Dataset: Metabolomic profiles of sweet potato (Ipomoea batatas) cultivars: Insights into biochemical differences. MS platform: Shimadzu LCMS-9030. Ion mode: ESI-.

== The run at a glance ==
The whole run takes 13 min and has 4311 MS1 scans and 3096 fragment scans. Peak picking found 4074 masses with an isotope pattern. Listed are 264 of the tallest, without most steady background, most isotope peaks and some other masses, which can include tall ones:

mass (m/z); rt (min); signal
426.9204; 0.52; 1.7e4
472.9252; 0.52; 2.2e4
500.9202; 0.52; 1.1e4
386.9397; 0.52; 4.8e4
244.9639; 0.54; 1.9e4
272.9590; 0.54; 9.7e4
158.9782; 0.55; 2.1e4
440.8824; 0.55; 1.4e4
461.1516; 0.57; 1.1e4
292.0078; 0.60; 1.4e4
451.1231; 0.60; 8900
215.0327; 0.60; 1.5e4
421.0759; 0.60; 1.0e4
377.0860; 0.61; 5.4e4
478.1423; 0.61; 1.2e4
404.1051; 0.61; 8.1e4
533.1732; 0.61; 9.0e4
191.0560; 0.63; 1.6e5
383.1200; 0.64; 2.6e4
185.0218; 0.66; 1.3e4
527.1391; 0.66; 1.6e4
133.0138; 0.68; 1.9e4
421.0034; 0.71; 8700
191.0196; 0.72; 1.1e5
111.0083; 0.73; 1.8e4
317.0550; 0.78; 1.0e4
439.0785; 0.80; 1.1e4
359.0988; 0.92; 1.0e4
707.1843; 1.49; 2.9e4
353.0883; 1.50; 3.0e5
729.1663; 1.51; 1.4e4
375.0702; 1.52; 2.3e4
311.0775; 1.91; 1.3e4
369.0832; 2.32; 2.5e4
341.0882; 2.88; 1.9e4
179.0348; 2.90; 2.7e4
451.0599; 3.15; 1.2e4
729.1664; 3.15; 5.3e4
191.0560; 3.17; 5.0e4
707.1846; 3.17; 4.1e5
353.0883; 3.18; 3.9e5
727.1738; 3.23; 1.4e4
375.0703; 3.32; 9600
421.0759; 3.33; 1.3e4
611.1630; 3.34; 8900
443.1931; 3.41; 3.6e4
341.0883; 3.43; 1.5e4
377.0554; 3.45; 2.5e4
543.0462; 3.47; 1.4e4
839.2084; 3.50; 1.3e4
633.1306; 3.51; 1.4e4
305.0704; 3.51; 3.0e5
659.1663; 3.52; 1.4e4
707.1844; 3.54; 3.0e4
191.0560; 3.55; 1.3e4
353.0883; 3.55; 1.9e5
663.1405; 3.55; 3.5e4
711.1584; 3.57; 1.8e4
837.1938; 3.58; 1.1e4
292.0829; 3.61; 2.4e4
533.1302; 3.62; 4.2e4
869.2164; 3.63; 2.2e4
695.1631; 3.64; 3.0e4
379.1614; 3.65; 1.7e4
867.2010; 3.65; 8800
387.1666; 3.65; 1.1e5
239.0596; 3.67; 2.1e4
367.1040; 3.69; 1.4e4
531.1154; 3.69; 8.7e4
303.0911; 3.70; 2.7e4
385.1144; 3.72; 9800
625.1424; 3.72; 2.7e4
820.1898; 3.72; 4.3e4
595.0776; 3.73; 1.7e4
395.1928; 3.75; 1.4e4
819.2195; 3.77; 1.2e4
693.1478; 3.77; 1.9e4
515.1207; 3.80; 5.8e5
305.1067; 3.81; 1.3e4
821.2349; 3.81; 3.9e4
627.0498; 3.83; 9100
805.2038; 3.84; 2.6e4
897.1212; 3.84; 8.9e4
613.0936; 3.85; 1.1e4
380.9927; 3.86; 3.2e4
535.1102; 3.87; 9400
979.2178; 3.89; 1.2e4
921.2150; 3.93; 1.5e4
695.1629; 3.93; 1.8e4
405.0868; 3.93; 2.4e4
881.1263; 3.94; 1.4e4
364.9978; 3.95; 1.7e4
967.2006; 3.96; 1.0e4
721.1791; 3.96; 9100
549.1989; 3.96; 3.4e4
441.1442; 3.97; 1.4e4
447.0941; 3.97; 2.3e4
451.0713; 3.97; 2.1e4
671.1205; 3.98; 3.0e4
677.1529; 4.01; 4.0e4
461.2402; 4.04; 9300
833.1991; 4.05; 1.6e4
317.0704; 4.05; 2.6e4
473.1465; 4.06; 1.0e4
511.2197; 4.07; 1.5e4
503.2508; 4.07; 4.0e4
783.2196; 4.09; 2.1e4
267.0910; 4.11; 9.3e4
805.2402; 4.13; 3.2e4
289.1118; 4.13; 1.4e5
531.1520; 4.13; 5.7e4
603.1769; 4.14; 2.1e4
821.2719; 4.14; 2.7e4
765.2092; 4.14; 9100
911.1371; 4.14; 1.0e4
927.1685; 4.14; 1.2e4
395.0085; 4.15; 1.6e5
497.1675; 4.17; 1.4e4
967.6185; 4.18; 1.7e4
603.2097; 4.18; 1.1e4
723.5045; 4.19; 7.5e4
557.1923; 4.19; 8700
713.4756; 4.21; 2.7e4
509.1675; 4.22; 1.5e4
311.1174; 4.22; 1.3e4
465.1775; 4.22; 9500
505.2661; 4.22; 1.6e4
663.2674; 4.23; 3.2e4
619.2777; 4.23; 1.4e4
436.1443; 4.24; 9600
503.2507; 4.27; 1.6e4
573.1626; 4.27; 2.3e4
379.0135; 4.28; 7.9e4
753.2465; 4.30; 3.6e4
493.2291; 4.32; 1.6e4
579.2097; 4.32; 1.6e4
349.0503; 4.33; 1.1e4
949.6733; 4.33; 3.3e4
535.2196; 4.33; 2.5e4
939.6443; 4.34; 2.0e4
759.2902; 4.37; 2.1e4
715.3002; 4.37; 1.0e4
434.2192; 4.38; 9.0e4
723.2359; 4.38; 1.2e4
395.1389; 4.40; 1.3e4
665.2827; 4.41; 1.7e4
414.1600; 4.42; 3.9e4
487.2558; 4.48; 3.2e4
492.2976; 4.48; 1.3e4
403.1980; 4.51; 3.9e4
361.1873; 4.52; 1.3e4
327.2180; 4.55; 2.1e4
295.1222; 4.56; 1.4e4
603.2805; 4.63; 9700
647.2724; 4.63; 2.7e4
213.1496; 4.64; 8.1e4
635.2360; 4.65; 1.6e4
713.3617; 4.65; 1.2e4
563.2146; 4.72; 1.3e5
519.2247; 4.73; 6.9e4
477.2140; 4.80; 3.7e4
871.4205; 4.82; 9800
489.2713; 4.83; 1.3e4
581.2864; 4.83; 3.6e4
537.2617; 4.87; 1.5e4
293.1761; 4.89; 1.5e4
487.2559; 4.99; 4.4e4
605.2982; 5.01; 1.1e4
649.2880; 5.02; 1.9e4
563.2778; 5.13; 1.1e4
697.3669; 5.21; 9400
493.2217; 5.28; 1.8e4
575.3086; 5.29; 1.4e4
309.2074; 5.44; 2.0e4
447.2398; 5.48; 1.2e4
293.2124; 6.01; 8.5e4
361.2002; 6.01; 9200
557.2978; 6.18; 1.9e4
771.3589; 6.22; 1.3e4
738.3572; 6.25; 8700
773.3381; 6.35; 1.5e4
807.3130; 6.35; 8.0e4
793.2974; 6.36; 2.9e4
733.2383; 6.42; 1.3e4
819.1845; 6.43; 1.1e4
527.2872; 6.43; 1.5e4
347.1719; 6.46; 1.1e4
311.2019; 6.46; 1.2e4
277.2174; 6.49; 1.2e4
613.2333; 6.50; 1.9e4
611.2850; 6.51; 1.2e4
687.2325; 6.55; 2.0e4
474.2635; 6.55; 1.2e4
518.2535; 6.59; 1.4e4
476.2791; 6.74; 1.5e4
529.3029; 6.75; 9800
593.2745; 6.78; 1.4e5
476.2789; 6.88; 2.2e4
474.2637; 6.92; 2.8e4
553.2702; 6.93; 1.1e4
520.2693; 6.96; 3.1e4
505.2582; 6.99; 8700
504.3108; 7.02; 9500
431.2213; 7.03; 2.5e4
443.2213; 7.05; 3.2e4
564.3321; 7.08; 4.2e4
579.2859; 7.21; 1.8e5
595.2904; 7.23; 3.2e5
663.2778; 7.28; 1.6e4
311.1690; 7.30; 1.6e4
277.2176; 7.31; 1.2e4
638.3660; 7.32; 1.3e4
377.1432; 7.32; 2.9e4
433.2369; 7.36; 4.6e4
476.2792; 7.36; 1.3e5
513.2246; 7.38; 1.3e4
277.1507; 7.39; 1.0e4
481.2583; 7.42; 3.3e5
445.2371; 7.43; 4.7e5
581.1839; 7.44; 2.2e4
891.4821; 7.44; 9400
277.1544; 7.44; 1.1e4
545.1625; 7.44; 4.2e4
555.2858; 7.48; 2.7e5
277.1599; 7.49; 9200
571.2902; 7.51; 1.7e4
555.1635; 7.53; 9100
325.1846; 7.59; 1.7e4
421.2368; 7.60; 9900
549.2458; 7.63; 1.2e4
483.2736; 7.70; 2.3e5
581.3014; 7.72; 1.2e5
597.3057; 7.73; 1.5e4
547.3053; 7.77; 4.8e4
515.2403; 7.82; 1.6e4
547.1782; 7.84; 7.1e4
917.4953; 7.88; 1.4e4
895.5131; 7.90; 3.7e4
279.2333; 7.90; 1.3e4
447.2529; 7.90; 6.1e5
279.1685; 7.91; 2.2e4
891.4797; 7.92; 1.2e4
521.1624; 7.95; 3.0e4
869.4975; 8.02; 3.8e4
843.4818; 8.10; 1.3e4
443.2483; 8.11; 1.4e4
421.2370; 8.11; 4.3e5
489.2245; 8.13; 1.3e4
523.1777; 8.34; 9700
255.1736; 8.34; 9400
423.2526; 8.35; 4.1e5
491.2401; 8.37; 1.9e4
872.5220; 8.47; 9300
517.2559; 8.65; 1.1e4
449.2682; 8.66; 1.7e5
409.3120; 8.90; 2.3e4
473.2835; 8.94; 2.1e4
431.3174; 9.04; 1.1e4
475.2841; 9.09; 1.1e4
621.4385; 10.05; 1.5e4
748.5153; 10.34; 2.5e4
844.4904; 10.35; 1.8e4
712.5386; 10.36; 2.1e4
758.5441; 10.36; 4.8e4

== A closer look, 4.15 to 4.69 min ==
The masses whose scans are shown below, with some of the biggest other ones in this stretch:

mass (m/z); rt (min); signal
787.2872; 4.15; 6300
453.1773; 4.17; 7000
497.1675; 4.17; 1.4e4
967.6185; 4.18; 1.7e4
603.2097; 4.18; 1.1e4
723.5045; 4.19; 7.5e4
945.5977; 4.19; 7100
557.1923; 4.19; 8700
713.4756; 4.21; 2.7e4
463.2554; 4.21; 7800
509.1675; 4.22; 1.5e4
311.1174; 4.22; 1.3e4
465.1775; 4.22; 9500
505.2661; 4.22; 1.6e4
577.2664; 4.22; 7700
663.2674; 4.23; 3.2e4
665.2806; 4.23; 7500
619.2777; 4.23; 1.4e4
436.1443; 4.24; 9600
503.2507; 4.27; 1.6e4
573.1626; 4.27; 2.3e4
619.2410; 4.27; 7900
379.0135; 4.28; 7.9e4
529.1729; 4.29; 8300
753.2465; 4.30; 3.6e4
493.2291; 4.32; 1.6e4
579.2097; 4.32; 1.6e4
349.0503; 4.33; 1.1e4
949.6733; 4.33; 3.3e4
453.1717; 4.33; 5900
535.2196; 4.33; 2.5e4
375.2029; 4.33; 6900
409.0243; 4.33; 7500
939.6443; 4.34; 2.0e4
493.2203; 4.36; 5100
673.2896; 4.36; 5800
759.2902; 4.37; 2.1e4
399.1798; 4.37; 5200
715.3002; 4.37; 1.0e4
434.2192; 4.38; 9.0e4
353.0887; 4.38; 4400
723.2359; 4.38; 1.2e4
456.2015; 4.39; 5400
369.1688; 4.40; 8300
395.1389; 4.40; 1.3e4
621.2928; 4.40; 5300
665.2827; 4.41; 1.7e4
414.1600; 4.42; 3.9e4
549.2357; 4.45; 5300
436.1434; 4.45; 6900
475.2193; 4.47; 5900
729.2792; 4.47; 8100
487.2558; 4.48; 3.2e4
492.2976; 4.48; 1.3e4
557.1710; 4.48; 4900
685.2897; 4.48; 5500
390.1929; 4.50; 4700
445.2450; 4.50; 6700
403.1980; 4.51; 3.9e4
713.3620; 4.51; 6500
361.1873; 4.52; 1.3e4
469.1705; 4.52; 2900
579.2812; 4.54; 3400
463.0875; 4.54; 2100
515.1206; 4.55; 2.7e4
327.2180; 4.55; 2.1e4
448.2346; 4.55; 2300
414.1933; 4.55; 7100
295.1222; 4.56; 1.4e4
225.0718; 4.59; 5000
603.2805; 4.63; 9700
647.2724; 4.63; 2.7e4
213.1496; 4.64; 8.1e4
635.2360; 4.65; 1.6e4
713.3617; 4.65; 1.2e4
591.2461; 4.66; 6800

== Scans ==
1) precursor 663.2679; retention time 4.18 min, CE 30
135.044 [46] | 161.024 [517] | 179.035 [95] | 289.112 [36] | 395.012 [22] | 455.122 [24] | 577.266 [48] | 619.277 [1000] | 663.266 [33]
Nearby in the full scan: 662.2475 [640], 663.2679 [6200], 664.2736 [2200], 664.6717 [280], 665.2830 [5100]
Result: Likely formula C33H44O14 ([M-H]-, ion C33H43O14-). Confidence 0.98.
Fragment ions: 161.024 C9H5O3- | 179.035 C9H7O4- | 577.266 C30H41O11- | 619.277 C32H43O12- | 663.266 precursor

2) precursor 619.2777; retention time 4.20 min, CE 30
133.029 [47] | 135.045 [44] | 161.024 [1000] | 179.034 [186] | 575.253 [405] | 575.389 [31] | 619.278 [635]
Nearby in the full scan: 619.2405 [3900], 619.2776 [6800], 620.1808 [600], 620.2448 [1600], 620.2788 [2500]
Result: Comes out with scan 1, which has this ion among its fragments, so it may be a piece formed before the scan. From this scan alone: Likely formula C32H44O12 ([M-H]-, ion C32H43O12-). Confidence 0.95.
Fragment ions: 133.029 C8H5O2- | 135.045 C8H7O2- | 161.024 C9H5O3- | 179.034 C9H7O4- | 619.278 precursor

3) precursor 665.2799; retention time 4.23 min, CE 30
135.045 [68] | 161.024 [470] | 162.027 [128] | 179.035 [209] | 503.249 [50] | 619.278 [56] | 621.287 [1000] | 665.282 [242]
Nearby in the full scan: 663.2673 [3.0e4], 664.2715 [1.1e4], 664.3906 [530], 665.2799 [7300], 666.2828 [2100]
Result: Composition C33H45O14-; not identified further.

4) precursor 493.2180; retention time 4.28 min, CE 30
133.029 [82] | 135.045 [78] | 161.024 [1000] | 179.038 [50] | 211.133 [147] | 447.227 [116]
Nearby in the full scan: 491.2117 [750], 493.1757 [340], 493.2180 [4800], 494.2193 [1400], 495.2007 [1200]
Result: Candidate ion formulas, none certain: C28H33N2O4S-, score 0.60. Top candidate: [M-H]- of C28H34N2O4S. Under C28H33N2O4S-: fragment formulas: 447.227 C27H31N2O4-, 211.133 C12H19O3-, 179.038 C6H11O4S-, 161.024 C9H5O3-, 135.045 C8H7O2-, 133.029 C8H5O2-. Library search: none.

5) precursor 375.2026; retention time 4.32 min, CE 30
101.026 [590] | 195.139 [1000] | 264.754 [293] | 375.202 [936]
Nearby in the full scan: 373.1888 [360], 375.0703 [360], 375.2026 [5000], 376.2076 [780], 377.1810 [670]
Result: Composition C18H31O8-; not identified further. A better scan would help confirm this. Confidence 0.94.
Fragment ions: 195.139 C12H19O2- | 375.202 precursor
Structure candidates for C18H32O8 [M-H]-, most likely first: O=C(O)CCCCCCCC=CCCOC1OC(CO)C(O)C(O)C1O (0.11) | other (0.89)

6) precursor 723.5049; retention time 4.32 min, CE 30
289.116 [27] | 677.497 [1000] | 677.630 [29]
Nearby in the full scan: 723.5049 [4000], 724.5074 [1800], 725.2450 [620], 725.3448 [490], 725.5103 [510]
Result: Neutral losses: CH2O2 to 677.497. No formula scored well. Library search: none.

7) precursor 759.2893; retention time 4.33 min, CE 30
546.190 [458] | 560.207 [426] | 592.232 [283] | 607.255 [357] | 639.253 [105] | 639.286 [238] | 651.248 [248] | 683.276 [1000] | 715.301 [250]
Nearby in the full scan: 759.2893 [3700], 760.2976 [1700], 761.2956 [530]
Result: Candidate ion formulas, none certain: C39H43N4O12-, score 0.12. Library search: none.

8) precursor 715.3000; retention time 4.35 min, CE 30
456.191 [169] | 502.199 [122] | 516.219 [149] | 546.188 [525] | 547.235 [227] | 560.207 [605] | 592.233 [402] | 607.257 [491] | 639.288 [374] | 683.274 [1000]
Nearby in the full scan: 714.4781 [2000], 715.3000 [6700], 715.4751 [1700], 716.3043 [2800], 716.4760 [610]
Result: Neutral losses: CH4O to 683.274. No formula scored well. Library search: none.

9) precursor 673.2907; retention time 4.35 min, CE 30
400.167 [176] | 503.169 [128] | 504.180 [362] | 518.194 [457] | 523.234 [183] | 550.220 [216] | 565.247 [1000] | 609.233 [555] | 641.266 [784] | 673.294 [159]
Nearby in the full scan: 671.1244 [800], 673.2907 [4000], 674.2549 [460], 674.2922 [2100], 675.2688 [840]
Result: Likely formula C36H42N4O9 ([M-H]-, ion C36H41N4O9-). Confidence 0.88.
Fragment ions: 400.167 C24H22N3O3- | 504.180 C29H28O8-• | 550.220 C29H32N3O8- | 609.233 C34H33N4O7- | 673.294 precursor

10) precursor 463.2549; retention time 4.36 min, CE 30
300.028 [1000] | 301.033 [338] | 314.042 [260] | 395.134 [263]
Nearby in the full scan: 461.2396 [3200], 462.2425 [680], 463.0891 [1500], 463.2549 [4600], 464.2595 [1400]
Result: Tentative composition C22H39O10-. A better scan would help confirm this. Much of the strong signal is not assigned to this ion.

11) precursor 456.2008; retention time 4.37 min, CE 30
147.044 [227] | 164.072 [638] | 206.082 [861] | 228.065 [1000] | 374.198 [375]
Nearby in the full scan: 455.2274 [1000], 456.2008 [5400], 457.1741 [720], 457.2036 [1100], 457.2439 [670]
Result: Likely formula C23H33NO7 ([M+Na-2H]-, ion C23H31NNaO7-). Confidence 0.72. Class: Carboxylic acids and derivatives. Another ion of the same compound would help confirm this.
Fragment ions: 164.072 C9H10NO2- | 206.082 C11H12NO3- | 228.065 C11H11NNaO3- | 374.198 C21H28NO5-

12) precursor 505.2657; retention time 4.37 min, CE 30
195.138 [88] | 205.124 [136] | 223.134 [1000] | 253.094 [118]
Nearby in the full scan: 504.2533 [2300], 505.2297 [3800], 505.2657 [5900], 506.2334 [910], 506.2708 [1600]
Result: Composition C24H41O11-; not identified further. Confidence 0.93.
Fragment ions: 195.138 C12H19O2- | 205.124 C13H17O2- | 223.134 C13H19O3- | 253.094 C9H17O8-

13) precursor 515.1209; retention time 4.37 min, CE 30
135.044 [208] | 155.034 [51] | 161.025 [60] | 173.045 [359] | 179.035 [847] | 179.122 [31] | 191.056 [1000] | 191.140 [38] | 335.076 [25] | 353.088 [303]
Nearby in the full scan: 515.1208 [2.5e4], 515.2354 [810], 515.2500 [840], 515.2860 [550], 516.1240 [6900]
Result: Likely 3,4-di-O-caffeoylquinic acid, O=C(C=Cc1ccc(O)c(O)c1)OC1CC(O)(C(=O)O)CC(O)C1OC(=O)C=Cc1ccc(O)c(O)c1 (C25H24O12, [M-H]-). Confidence 0.70. Class: Organooxygen compounds.
Fragment ions: 135.044 C8H7O2- (*C=Cc1ccc(O)c(O)c1) | 155.034 C7H7O4- | 161.025 C9H5O3- (*C(=O)C=Cc1ccc(O)c(O)c1) | 173.045 C7H9O5- | 179.035 C9H7O4- caffeate | 191.056 C7H11O6- quinate | 353.088 C16H17O9-
Structure candidates for C25H24O12 [M-H]-, most likely first: 3,4-di-O-caffeoylquinic acid, O=C(C=Cc1ccc(O)c(O)c1)OC1CC(O)(C(=O)O)CC(O)C1OC(=O)C=Cc1ccc(O)c(O)c1 (0.70) | Isochlorogenic acid A, O=C(C=Cc1ccc(O)c(O)c1)OC1CC(O)(C(=O)O)CC(OC(=O)C=Cc2ccc(O)c(O)c2)C1O (0.05) | other (0.25)

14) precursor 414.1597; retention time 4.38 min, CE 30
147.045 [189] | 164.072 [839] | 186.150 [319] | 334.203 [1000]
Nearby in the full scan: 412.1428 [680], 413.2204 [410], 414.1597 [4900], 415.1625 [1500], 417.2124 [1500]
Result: Likely formula C19H29NO7S ([M-H]-, ion C19H28NO7S-). Confidence 0.89. Class: Carboxylic acids and derivatives.
Fragment ions: 147.045 C9H7O2- | 164.072 C9H10NO2- | 186.150 C10H20NO2- | 334.203 C19H28NO4-
Structure candidates for C19H29NO7S [M-H]-, most likely first: O=C(CCCCCCCCCOS(=O)(=O)O)NC(Cc1ccccc1)C(=O)O (in silico) (0.14) | other (0.86)

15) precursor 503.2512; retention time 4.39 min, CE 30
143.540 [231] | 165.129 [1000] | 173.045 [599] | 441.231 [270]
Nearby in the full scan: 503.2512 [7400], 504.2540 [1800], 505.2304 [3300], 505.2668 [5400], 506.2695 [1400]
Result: Tentative composition C24H39O11-. A better scan would help confirm this. Confidence 0.70.
Fragment ions: 165.129 C11H17O- | 173.045 C7H9O5-

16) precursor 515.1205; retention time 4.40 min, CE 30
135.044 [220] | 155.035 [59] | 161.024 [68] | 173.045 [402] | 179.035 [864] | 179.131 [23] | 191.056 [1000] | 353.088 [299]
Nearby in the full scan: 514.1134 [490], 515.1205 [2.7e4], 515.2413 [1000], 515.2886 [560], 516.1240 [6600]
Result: Likely 3,4-di-O-caffeoylquinic acid, O=C(C=Cc1ccc(O)c(O)c1)OC1CC(O)(C(=O)O)CC(O)C1OC(=O)C=Cc1ccc(O)c(O)c1 (C25H24O12, [M-H]-). Confidence 0.70. Class: Organooxygen compounds.
Fragment ions: 135.044 C8H7O2- (*C=Cc1ccc(O)c(O)c1) | 155.035 C7H7O4- | 161.024 C9H5O3- (*C(=O)C=Cc1ccc(O)c(O)c1) | 173.045 C7H9O5- | 179.035 C9H7O4- caffeate | 191.056 C7H11O6- quinate | 353.088 C16H17O9-
Structure candidates for C25H24O12 [M-H]-, most likely first: 3,4-di-O-caffeoylquinic acid, O=C(C=Cc1ccc(O)c(O)c1)OC1CC(O)(C(=O)O)CC(O)C1OC(=O)C=Cc1ccc(O)c(O)c1 (0.70) | Isochlorogenic acid A, O=C(C=Cc1ccc(O)c(O)c1)OC1CC(O)(C(=O)O)CC(OC(=O)C=Cc2ccc(O)c(O)c2)C1O (0.05) | other (0.25)

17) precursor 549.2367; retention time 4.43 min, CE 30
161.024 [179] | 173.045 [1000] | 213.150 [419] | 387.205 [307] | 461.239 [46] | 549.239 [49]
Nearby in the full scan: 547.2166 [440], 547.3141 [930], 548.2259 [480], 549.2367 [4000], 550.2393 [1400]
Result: Likely formula C28H38O11 ([M-H]-, ion C28H37O11-). Confidence 0.72.
Fragment ions: 161.024 C9H5O3- | 173.045 C7H9O5- | 213.150 C12H21O3- | 549.239 precursor

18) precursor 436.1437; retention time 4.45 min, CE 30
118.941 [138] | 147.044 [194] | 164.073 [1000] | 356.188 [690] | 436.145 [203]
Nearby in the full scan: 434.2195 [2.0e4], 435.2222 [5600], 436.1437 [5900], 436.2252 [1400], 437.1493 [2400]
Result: Tentative composition C19H27NNaO7S-. Another ion of the same compound would help confirm this.

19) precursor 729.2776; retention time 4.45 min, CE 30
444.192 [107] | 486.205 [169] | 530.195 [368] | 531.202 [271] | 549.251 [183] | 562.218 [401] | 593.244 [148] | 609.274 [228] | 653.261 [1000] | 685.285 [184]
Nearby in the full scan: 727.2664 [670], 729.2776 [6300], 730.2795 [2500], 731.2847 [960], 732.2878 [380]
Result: Likely formula C38H42N4O11 ([M-H]-, ion C38H41N4O11-). Confidence 0.81.
Fragment ions: 444.192 C26H26N3O4- | 562.218 C30H32N3O8- | 609.274 C35H37N4O6- | 653.261 C36H37N4O8- | 685.285 C37H41N4O9-
Structure candidates for C38H42N4O11 [M-H]-, most likely first: C=CC1=C(C)C(Cc2[nH]c(C3c4[nH]c(Cc5[nH]c(C=O)c(C)c5CCOC(=O)CC(=O)O)c(C)c4C(=O)C3C(=O)OC)c(CCC(=O)O)c2C)NC1=O (in silico) (0.17) | other (0.83)

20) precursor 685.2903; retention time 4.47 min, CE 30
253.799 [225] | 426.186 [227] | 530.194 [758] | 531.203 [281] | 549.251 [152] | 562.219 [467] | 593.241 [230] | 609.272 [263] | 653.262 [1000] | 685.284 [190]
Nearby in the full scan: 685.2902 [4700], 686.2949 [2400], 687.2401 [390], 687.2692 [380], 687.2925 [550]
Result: Likely formula C37H42N4O9 ([M-H]-, ion C37H41N4O9-). Confidence 0.85. Class: Tetrapyrroles and derivatives.
Fragment ions: 531.203 C31H31O8- | 549.251 C33H33N4O4- | 562.219 C30H32N3O8- | 593.241 C34H33N4O6- | 609.272 C35H37N4O6- | 653.262 C36H37N4O8- | 685.284 precursor
Structure candidates for C37H42N4O9 [M-H]-, most likely first: C=CC1=C(C)C(Cc2[nH]c(C3c4[nH]c(Cc5[nH]c(C=O)c(C)c5CCOC(C)=O)c(C)c4C(=O)C3C(=O)OC)c(CCC(=O)O)c2C)NC1=O (in silico) (0.20) | other (0.80)

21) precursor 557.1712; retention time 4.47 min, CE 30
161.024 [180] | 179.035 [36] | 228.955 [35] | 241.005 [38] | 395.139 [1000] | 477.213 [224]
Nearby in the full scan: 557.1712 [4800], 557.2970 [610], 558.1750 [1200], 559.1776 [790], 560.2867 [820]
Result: Tentative composition C25H33O12S-. Another ion of the same compound would help confirm this. Confidence 0.71.
Fragment ions: 161.024 C9H5O3- | 395.139 C16H27O9S- | 477.213 C25H33O9-

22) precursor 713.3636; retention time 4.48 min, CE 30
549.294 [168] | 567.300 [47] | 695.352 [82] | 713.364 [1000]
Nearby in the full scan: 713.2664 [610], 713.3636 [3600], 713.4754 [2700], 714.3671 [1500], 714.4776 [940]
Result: Likely formula C32H58O17 ([M-H]-, ion C32H57O17-). A better scan would help confirm this. Confidence 0.75.
Fragment ions: 549.294 C26H45O12- | 567.300 C26H47O13- | 695.352 C32H55O16- | 713.364 precursor
Structure candidates for C32H58O17 [M-H]-, most likely first: CCCC(CCCCCCCCCC(=O)O)OC1OC(CO)C(O)C(O)C1OC1OC(CO)C(O)C(O)C1OC1OC(C)C(O)C(O)C1O (0.43) | CCCC(CCCCCCCC(O)CC(=O)O)OC1OC(C)C(O)C(O)C1OC1OC(CO)C(O)C(O)C1OC1OC(C)C(O)C(O)C1O (0.16) | other (0.41)

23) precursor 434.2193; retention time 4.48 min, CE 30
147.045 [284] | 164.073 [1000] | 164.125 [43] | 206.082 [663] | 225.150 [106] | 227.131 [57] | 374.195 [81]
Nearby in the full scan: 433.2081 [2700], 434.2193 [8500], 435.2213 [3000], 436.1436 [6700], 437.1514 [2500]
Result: Appears at about the same time as scan 11, and the two masses fit one molecule, C23H33NO7, as [M+Na-2H]- there and [M-H]- here. That would make the ion C23H32NO7-.
Fragment ions: 147.045 C9H7O2- | 206.082 C11H12NO3- | 225.150 C13H21O3-

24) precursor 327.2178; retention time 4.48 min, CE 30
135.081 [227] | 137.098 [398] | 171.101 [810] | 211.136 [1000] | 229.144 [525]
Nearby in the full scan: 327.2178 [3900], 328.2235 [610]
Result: Composition C18H31O5-; not identified further. A better scan would help confirm this.

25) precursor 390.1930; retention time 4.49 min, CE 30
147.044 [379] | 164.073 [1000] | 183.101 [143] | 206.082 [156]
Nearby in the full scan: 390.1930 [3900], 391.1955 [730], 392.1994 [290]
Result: Tentative composition C21H28NO6-. A better scan would help confirm this.

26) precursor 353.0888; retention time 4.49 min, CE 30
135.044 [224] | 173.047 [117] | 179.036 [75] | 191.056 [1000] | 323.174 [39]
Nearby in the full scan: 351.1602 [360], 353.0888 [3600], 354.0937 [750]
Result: Likely Chlorogenic Acid, O=C(C=Cc1ccc(O)c(O)c1)OC1CC(O)(C(=O)O)CC(O)C1O (C16H18O9, [M-H]-). Confidence 0.85. Class: Cinnamic acids and derivatives.
Fragment ions: 135.044 C8H7O2- (*C=Cc1ccc(O)c(O)c1) | 179.036 C9H7O4- caffeate | 191.056 C7H11O6- quinate
Structure candidates for C16H18O9 [M-H]-, most likely first: Chlorogenic Acid, O=C(C=Cc1ccc(O)c(O)c1)OC1CC(O)(C(=O)O)CC(O)C1O (0.85) | Cryptochlorogenic acid, O=C(C=Cc1ccc(O)c(O)c1)OC1C(O)CC(O)(C(=O)O)CC1O (0.04) | other (0.11)

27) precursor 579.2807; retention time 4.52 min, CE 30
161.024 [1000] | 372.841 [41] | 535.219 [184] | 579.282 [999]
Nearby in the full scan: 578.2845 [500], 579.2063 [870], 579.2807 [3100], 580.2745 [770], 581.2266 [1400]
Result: Tentative composition C30H43O11-. Confidence 0.81.
Fragment ions: 161.024 C9H5O3- | 535.219 C27H35O11- | 579.282 precursor

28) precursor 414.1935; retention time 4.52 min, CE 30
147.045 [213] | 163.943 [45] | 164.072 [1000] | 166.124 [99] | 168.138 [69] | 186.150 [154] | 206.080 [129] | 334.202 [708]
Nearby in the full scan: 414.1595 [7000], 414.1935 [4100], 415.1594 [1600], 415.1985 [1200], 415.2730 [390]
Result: Tentative composition C23H28NO6-. Confidence 0.89. The spectrum may be mixed.
Fragment ions: 147.045 C9H7O2- | 164.072 C9H10NO2- | 166.124 C10H16NO- | 168.138 C10H18NO- | 186.150 C10H20NO2-

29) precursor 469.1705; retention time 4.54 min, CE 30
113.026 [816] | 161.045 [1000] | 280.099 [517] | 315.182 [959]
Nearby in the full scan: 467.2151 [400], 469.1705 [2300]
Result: Tentative composition C17H29N2O13-. A better scan would help confirm this. Confidence 0.72.
Fragment ions: 161.045 C6H9O5- | 315.182 C16H27O6-
Structure candidates for C17H30N2O13 [M-H]-, most likely first: O-(3-O-galactosyl-N-acetyl-galactosaminyl)-serine, CC(=O)NC1C(OCC(N)C(=O)O)OC(CO)C(O)C1OC1OC(CO)C(O)C(O)C1O (0.34) | other (0.66)

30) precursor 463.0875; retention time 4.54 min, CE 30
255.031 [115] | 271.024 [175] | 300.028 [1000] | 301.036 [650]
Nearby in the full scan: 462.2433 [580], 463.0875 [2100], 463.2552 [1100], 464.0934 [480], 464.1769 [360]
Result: Likely Hyperoside, O=c1c(OC2OC(CO)C(O)C(O)C2O)c(-c2ccc(O)c(O)c2)oc2cc(O)cc(O)c12 or a close isomer (C21H20O12, [M-H]-). Confidence 0.81. Class: Flavonoids.
Fragment ions: 300.028 C15H8O7-• | 301.036 C15H9O7-
Structure candidates for C21H20O12 [M-H]-, most likely first: Hyperoside, O=c1c(OC2OC(CO)C(O)C(O)C2O)c(-c2ccc(O)c(O)c2)oc2cc(O)cc(O)c12 (0.28) | Isoquercitroside, O=c1c(OC2OC(C(O)CO)C(O)C2O)c(-c2ccc(O)c(O)c2)oc2cc(O)cc(O)c12 (0.09) | other (0.63)

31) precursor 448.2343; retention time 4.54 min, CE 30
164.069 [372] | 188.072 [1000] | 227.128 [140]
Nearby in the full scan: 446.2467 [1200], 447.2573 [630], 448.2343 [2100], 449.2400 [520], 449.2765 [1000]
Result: Tentative composition C24H34NO7-. Confidence 0.77.
Fragment ions: 188.072 C11H10NO2- | 227.128 C12H19O4-

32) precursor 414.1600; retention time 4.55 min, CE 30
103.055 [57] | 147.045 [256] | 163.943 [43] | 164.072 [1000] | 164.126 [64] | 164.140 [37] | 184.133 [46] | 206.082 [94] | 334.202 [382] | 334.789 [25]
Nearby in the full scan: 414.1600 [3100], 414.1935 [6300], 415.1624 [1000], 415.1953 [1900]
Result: Neutral losses: SO3 to 334.202. Small ions: 103.055 C8H7-. No formula scored well. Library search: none. The spectrum may be mixed.

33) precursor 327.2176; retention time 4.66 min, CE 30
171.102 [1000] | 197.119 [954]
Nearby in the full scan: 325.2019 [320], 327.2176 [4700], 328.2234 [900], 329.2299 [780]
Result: Likely formula C18H32O5 ([M-H]-, ion C18H31O5-). A better scan would help confirm this. Confidence 0.80.
Fragment ions: 171.102 C9H15O3- | 197.119 C11H17O3-

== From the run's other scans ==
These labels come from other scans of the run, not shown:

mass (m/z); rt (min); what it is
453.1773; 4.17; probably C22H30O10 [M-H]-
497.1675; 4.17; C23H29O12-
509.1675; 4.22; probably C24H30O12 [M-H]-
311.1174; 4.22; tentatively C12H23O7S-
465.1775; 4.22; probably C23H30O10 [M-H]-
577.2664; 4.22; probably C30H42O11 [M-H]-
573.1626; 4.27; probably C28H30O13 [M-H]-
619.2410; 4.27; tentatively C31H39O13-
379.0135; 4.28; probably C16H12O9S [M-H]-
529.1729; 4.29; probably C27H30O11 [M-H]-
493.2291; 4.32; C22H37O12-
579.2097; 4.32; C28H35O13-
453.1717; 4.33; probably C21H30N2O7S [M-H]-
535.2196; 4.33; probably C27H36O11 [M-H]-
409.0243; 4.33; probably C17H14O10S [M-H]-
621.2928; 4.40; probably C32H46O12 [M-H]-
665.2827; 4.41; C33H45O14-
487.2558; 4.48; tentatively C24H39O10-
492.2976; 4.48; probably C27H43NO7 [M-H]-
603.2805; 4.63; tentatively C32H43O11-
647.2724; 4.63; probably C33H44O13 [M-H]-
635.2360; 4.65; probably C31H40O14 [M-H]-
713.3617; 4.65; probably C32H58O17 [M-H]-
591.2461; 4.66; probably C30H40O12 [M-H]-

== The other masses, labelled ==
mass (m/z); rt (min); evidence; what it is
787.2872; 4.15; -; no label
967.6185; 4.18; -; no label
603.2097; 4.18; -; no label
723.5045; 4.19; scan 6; no label
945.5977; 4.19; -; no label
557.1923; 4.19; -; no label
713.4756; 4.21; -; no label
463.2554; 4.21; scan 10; tentatively C22H39O10- (the spectrum may be mixed)
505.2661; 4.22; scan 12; C24H41O11-
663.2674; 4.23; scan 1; probably C33H44O14 [M-H]-
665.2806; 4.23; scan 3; probably C33H45O14-
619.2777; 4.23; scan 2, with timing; C32H43O12-, probably an in-source fragment of the molecule that gives 663.2674 (C33H44O14)
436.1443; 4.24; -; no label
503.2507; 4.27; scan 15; tentatively C24H39O11-
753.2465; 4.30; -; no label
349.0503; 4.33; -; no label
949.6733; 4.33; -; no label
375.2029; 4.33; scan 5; probably C18H31O8-
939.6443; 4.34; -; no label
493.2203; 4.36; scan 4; no label
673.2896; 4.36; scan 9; probably C36H42N4O9 [M-H]-
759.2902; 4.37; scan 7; no label
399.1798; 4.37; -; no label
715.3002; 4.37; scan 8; no label
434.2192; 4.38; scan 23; probably C23H33NO7 [M-H]-
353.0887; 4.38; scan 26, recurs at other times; likely Chlorogenic Acid, C16H18O9 [M-H]- (perhaps background, or a peak's tail)
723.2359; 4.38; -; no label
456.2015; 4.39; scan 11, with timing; probably [M+Na-2H]- of the molecule that gives 434.2192 (C23H33NO7)
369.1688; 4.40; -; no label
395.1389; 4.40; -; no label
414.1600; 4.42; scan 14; probably C19H29NO7S [M-H]-
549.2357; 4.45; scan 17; probably C28H38O11 [M-H]-
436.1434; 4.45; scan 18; tentatively C19H27NNaO7S-
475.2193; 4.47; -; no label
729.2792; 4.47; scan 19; probably C38H42N4O11 [M-H]-
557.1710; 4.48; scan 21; tentatively C25H33O12S-
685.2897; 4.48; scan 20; probably C37H42N4O9 [M-H]-
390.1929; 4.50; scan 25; tentatively C21H28NO6-
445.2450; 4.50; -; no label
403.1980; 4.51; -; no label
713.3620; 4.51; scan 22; probably C32H58O17 [M-H]-
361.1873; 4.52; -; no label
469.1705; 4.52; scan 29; tentatively C17H29N2O13-
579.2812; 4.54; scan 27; tentatively C30H43O11-
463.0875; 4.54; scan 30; likely Hyperoside or an isomer, C21H20O12 [M-H]-
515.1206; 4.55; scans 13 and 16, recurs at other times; likely 3,4-di-O-caffeoylquinic acid, C25H24O12 [M-H]- (perhaps background, or a peak's tail)
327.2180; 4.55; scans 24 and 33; probably C18H32O5 [M-H]-
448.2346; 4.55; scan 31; tentatively C24H34NO7-
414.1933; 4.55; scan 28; tentatively C23H28NO6- (the spectrum may be mixed)
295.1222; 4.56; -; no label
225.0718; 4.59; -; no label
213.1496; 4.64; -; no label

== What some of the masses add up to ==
- At 4.23 min, 2 masses probably come from one molecule, C33H44O14: 663.2674 [M-H]- and 619.2777 fragment.
- At 4.38 min, 2 masses probably come from one molecule, C23H33NO7: 434.2192 [M-H]- and 456.2015 [M+Na-2H]-.